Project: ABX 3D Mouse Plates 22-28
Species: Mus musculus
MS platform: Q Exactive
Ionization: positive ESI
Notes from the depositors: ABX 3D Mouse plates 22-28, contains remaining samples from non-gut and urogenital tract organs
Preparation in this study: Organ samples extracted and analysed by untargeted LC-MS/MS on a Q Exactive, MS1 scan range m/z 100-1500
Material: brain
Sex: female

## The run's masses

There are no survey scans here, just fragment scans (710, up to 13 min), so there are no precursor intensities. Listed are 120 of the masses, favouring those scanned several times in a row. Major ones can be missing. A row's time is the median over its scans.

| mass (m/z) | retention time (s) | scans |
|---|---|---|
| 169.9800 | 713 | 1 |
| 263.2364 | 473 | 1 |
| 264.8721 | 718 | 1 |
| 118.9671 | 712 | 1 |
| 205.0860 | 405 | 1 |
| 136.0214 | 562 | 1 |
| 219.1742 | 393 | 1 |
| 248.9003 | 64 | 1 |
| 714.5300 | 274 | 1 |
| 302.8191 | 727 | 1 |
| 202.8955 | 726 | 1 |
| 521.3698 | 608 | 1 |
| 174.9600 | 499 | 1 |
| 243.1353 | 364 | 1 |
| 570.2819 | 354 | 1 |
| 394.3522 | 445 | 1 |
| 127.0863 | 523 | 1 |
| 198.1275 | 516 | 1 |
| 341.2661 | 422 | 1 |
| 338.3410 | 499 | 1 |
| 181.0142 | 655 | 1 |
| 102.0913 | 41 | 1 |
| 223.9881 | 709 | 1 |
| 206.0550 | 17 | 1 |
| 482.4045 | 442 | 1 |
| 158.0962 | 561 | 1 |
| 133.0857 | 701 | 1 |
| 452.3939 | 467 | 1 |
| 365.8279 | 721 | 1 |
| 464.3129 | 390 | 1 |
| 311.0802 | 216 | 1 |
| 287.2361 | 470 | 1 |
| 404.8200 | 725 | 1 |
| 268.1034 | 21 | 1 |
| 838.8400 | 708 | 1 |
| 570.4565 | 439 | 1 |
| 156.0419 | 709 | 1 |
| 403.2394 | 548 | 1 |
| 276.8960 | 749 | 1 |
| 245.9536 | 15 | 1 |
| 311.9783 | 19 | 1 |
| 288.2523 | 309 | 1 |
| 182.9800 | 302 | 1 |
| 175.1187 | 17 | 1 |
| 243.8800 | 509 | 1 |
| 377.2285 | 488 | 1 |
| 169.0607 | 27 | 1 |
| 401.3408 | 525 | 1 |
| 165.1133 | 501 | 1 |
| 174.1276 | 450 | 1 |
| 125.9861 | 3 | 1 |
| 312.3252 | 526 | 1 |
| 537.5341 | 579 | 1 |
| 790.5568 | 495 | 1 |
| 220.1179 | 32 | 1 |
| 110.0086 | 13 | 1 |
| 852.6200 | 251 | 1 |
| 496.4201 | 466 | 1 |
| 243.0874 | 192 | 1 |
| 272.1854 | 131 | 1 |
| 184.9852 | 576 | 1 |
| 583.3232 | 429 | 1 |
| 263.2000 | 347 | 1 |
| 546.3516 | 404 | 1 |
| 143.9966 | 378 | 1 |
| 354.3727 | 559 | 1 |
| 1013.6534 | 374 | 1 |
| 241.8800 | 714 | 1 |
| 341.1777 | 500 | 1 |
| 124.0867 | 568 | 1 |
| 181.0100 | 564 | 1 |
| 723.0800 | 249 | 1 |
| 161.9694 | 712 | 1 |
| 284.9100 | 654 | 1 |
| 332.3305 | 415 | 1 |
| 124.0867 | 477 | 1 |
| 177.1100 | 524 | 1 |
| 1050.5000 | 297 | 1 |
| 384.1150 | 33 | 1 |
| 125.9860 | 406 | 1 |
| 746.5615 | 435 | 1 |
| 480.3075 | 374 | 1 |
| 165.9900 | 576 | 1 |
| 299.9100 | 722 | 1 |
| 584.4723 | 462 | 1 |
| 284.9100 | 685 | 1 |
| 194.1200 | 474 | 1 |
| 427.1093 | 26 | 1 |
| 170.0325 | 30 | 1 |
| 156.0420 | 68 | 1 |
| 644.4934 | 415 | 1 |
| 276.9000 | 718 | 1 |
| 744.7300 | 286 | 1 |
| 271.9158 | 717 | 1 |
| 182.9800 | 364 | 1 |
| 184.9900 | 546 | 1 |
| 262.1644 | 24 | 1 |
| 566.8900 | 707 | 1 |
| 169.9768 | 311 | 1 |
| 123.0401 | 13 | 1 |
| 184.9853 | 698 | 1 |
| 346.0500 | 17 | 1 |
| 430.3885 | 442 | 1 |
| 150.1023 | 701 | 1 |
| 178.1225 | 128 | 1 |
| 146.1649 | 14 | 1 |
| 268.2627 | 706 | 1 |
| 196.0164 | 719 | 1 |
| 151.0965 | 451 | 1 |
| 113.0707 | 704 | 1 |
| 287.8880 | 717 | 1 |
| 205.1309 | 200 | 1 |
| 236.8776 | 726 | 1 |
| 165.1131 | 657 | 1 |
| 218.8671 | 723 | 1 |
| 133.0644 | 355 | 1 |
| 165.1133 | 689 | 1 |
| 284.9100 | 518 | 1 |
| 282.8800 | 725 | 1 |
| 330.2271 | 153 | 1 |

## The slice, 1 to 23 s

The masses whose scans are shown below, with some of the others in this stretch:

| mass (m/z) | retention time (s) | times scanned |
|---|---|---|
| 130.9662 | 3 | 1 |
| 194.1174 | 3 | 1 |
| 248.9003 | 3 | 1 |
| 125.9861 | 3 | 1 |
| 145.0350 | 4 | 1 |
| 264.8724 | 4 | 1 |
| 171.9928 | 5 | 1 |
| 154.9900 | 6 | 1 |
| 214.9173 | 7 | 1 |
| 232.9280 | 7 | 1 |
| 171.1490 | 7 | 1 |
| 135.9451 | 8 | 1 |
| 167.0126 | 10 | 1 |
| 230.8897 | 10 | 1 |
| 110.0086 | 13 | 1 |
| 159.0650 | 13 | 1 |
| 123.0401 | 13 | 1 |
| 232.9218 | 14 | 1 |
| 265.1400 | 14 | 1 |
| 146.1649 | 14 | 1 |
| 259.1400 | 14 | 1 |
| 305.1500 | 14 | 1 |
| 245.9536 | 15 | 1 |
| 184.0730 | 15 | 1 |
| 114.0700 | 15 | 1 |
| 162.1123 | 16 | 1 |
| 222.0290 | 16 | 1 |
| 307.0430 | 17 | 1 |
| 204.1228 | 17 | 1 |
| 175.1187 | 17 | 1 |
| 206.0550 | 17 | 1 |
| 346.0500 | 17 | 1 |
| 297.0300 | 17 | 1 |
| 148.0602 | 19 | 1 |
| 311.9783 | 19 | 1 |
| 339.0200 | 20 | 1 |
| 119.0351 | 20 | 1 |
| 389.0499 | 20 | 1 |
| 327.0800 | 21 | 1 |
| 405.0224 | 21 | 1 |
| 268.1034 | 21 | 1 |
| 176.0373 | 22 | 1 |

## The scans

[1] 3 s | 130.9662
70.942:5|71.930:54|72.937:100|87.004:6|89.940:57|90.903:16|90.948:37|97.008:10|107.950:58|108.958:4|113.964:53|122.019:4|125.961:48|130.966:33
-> Likely inorganic or metal-containing ion. (p = 0.80)

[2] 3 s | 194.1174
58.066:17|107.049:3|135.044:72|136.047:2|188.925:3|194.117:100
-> Neutral losses: C3H9N to 135.044. Tentatively (4-carboxyphenyl)methyl-trimethylazanium, C[N+](C)(C)Cc1ccc(C(=O)O)cc1 (C11H16NO2, [M]+). (p = 0.58).
Candidates for C11H16NO2 [M]+, with the chance of each: (4-carboxyphenyl)methyl-trimethylazanium, C[N+](C)(C)Cc1ccc(C(=O)O)cc1, p=58% | (3-carboxyphenyl)methyl-trimethylazanium, C[N+](C)(C)Cc1cccc(C(=O)O)c1, p=6% | none of these, p=36%

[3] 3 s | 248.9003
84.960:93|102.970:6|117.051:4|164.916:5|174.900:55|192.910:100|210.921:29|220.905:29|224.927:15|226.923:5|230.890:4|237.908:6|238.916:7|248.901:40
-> Likely inorganic or metal-containing ion. (p = 0.80)

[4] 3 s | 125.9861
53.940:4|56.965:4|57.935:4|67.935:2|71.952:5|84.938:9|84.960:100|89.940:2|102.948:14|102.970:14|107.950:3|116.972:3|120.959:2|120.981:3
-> Likely inorganic or metal-containing ion. (p = 0.80)

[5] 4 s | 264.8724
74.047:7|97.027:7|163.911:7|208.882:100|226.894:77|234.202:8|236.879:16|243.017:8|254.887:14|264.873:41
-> Likely inorganic or metal-containing ion. (p = 0.80)

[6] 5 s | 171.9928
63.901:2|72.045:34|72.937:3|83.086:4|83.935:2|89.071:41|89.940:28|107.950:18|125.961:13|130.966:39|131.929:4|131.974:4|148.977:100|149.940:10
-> Likely inorganic or metal-containing ion. (p = 0.80)

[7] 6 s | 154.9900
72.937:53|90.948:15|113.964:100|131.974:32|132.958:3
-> Likely inorganic or metal-containing ion. (p = 0.80)

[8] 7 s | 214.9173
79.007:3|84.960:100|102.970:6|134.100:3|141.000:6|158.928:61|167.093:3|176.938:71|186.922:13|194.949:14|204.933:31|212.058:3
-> Likely inorganic or metal-containing ion. (p = 0.80)

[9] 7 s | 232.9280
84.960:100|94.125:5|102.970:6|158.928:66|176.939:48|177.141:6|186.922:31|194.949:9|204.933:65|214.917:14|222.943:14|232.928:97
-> Likely inorganic or metal-containing ion. (p = 0.80)

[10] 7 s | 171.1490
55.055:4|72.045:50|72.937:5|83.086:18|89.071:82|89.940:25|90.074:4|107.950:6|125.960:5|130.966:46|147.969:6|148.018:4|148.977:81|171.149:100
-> Tentatively 3-Cyclohexyl-1,1-dimethylurea, CN(C)C(=O)NC1CCCCC1 (C9H18N2O, [M+H]+).

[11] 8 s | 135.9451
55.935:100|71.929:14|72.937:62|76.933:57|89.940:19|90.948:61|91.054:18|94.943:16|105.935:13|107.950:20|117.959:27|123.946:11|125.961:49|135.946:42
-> Likely inorganic or metal-containing ion. (p = 0.80)

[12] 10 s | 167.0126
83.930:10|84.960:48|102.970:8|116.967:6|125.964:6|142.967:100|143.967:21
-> Likely inorganic or metal-containing ion. (p = 0.80)

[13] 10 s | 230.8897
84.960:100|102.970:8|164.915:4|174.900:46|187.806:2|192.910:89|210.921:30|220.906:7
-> Likely inorganic or metal-containing ion. (p = 0.80)

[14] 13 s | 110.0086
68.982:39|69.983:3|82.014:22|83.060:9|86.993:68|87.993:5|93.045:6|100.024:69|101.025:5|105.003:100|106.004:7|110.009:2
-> Likely magnesium adduct ion: MgC3H4NO2+. (p = 0.96)

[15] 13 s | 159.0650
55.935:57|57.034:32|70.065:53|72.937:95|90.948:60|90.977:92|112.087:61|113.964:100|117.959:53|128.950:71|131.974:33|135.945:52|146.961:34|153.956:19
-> Fragments with one fitting formula: 57.034 C3H5O+.

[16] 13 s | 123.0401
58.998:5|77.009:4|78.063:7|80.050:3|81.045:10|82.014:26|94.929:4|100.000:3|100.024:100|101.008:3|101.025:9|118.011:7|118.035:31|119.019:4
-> Likely magnesium adduct ion: MgC4H7N2O+. (p = 0.89)

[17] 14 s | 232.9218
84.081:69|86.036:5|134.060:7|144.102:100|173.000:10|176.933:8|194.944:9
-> Likely inorganic or metal-containing ion. This scan alone may not settle the call. (p = 0.78)

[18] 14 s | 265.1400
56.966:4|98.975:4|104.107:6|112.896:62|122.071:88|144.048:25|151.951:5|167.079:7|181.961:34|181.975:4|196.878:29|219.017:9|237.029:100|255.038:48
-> Fragments with one fitting formula: 122.071 C6H8N3+, 104.107 C5H14NO+.

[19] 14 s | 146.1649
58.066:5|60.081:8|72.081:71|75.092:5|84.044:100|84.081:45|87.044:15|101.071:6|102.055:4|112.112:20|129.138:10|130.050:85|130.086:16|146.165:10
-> Neutral losses: NH3 to 129.138. Ion formula C7H20N3+; adduct and structure open. Some main peaks are unassigned, so the spectrum may be mixed.

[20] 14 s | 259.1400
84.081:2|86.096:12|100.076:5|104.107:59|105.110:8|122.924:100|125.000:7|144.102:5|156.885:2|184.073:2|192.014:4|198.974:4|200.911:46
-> Fragments with one fitting formula: 144.102 C7H14NO2+, 104.107 C5H14NO+, 86.096 C5H12N+.

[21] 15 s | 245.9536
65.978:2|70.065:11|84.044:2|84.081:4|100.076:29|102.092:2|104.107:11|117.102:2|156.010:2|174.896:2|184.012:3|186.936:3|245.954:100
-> No confident match or formula.

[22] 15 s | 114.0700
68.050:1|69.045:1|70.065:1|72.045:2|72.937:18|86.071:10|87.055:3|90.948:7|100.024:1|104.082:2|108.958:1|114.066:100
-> Unknown.

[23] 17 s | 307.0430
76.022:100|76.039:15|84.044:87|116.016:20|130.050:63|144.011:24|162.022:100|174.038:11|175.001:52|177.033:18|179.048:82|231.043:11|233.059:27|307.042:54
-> Neutral losses: C5H8O4 to 175.001. Ion formula probably C10H12KN4O5+. Another ion of the same compound would help confirm this.

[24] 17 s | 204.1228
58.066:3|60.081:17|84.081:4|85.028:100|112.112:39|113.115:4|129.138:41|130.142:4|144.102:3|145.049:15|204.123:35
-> Neutral losses: C3H9N to 145.049. [M]+ of C9H18NO4; a weak lead is Acetylcarnitine, CC(=O)OC(CC(=O)O)C[N+](C)(C)C or something close to it. (p = 0.70)

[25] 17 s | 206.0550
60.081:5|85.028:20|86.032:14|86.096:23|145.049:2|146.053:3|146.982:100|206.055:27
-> Neutral losses: C3H9N to 146.982. Tentatively Phosphocholine, C[N+](C)(C)CCOP(=O)([O-])O (C5H14NO4P, [M+Na]+). (p = 0.67).
Candidates for C5H14NO4P [M+Na]+, with the chance of each: Phosphocholine, C[N+](C)(C)CCOP(=O)([O-])O, p=67% | none of these, p=33%

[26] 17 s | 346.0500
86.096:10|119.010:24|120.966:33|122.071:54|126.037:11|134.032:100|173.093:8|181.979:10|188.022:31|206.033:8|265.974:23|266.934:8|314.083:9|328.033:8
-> Fragments with one fitting formula: 122.071 C6H8N3+, 86.096 C5H12N+.

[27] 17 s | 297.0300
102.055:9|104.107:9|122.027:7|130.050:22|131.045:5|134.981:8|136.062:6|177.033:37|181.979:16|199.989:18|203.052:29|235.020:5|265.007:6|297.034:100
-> No annotation.

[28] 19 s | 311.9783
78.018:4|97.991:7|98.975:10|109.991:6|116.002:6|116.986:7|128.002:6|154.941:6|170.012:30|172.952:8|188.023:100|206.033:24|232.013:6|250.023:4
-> Likely metal adduct ion. (p = 0.59)

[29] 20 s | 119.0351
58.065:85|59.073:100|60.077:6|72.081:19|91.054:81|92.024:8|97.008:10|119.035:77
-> Ion formula C5H3N4+; adduct and structure open. Another ion of the same compound would help confirm this.

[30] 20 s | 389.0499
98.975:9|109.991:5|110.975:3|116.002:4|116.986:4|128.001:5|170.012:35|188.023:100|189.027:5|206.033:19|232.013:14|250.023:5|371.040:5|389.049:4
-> Ranked ion formulas (unconfirmed): C10H19N2O10P2+ 0.09.

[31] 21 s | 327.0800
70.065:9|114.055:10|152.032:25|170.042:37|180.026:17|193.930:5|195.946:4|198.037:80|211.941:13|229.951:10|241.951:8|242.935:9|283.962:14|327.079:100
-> Neutral losses: C5H7NO3 to 198.037. Likely spaglumic acid, CC(=O)NC(CC(=O)O)C(=O)NC(CCC(=O)O)C(=O)O or a close isomer (C11H16N2O8, [M+Na]+). (p = 0.78)

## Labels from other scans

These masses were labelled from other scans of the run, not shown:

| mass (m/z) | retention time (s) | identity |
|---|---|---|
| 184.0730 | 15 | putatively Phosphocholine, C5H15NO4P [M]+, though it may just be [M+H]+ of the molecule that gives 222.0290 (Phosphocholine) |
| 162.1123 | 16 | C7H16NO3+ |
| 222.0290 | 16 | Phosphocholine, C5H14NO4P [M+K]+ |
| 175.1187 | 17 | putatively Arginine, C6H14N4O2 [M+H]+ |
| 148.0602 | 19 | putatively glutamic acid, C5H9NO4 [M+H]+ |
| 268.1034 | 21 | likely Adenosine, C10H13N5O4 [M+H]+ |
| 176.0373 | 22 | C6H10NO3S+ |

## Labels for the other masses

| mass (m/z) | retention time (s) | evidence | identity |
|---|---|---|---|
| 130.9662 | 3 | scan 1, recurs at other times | probably an inorganic or metal-containing ion (perhaps background, or a peak's tail) |
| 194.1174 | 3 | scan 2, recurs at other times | tentatively (4-carboxyphenyl)methyl-trimethylazanium, C11H16NO2 [M]+, usually a lab contaminant (perhaps background, or a peak's tail) |
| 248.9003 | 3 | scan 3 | probably an inorganic or metal-containing ion |
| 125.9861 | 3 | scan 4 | probably an inorganic or metal-containing ion |
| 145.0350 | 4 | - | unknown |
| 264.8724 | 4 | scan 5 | probably an inorganic or metal-containing ion |
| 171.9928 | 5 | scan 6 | probably an inorganic or metal-containing ion |
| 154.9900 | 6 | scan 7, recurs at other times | probably an inorganic or metal-containing ion (perhaps background, or a peak's tail) |
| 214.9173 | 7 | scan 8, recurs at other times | probably an inorganic or metal-containing ion (perhaps background, or a peak's tail) |
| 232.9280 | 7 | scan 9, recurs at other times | probably an inorganic or metal-containing ion (perhaps background, or a peak's tail) |
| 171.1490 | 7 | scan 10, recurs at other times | tentatively 3-Cyclohexyl-1,1-dimethylurea, C9H18N2O [M+H]+ (perhaps background, or a peak's tail) |
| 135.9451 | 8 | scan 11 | probably an inorganic or metal-containing ion |
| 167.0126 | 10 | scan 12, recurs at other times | probably an inorganic or metal-containing ion (perhaps background, or a peak's tail) |
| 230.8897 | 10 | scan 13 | probably an inorganic or metal-containing ion |
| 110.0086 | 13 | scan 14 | probably a magnesium adduct ion |
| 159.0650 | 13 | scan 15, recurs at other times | unknown (perhaps background, or a peak's tail) |
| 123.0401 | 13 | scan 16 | probably a magnesium adduct ion |
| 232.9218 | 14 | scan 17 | probably an inorganic or metal-containing ion |
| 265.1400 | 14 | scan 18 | unknown |
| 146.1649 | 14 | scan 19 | probably C7H20N3+ (the spectrum may be mixed) |
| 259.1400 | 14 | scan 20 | unknown |
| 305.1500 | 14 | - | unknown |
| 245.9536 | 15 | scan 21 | unknown |
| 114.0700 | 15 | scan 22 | unknown |
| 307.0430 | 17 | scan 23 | tentatively C10H12KN4O5+ |
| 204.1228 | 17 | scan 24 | tentatively Acetylcarnitine or an isomer, C9H18NO4 [M]+ |
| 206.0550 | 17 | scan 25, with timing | probably [M+Na]+ of the molecule that gives 222.0290 (Phosphocholine) |
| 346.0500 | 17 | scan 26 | unknown |
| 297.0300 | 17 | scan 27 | unknown |
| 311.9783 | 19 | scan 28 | probably a metal adduct ion |
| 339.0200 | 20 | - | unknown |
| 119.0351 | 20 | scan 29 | probably C5H3N4+ |
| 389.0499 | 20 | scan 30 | unknown |
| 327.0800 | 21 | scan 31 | likely spaglumic acid or an isomer, C11H16N2O8 [M+Na]+ |
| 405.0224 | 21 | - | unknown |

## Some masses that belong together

- At 16 s, 2 masses probably come from one molecule, Phosphocholine (C5H14NO4P): 222.0290 [M+K]+ and 206.0550 [M+Na]+.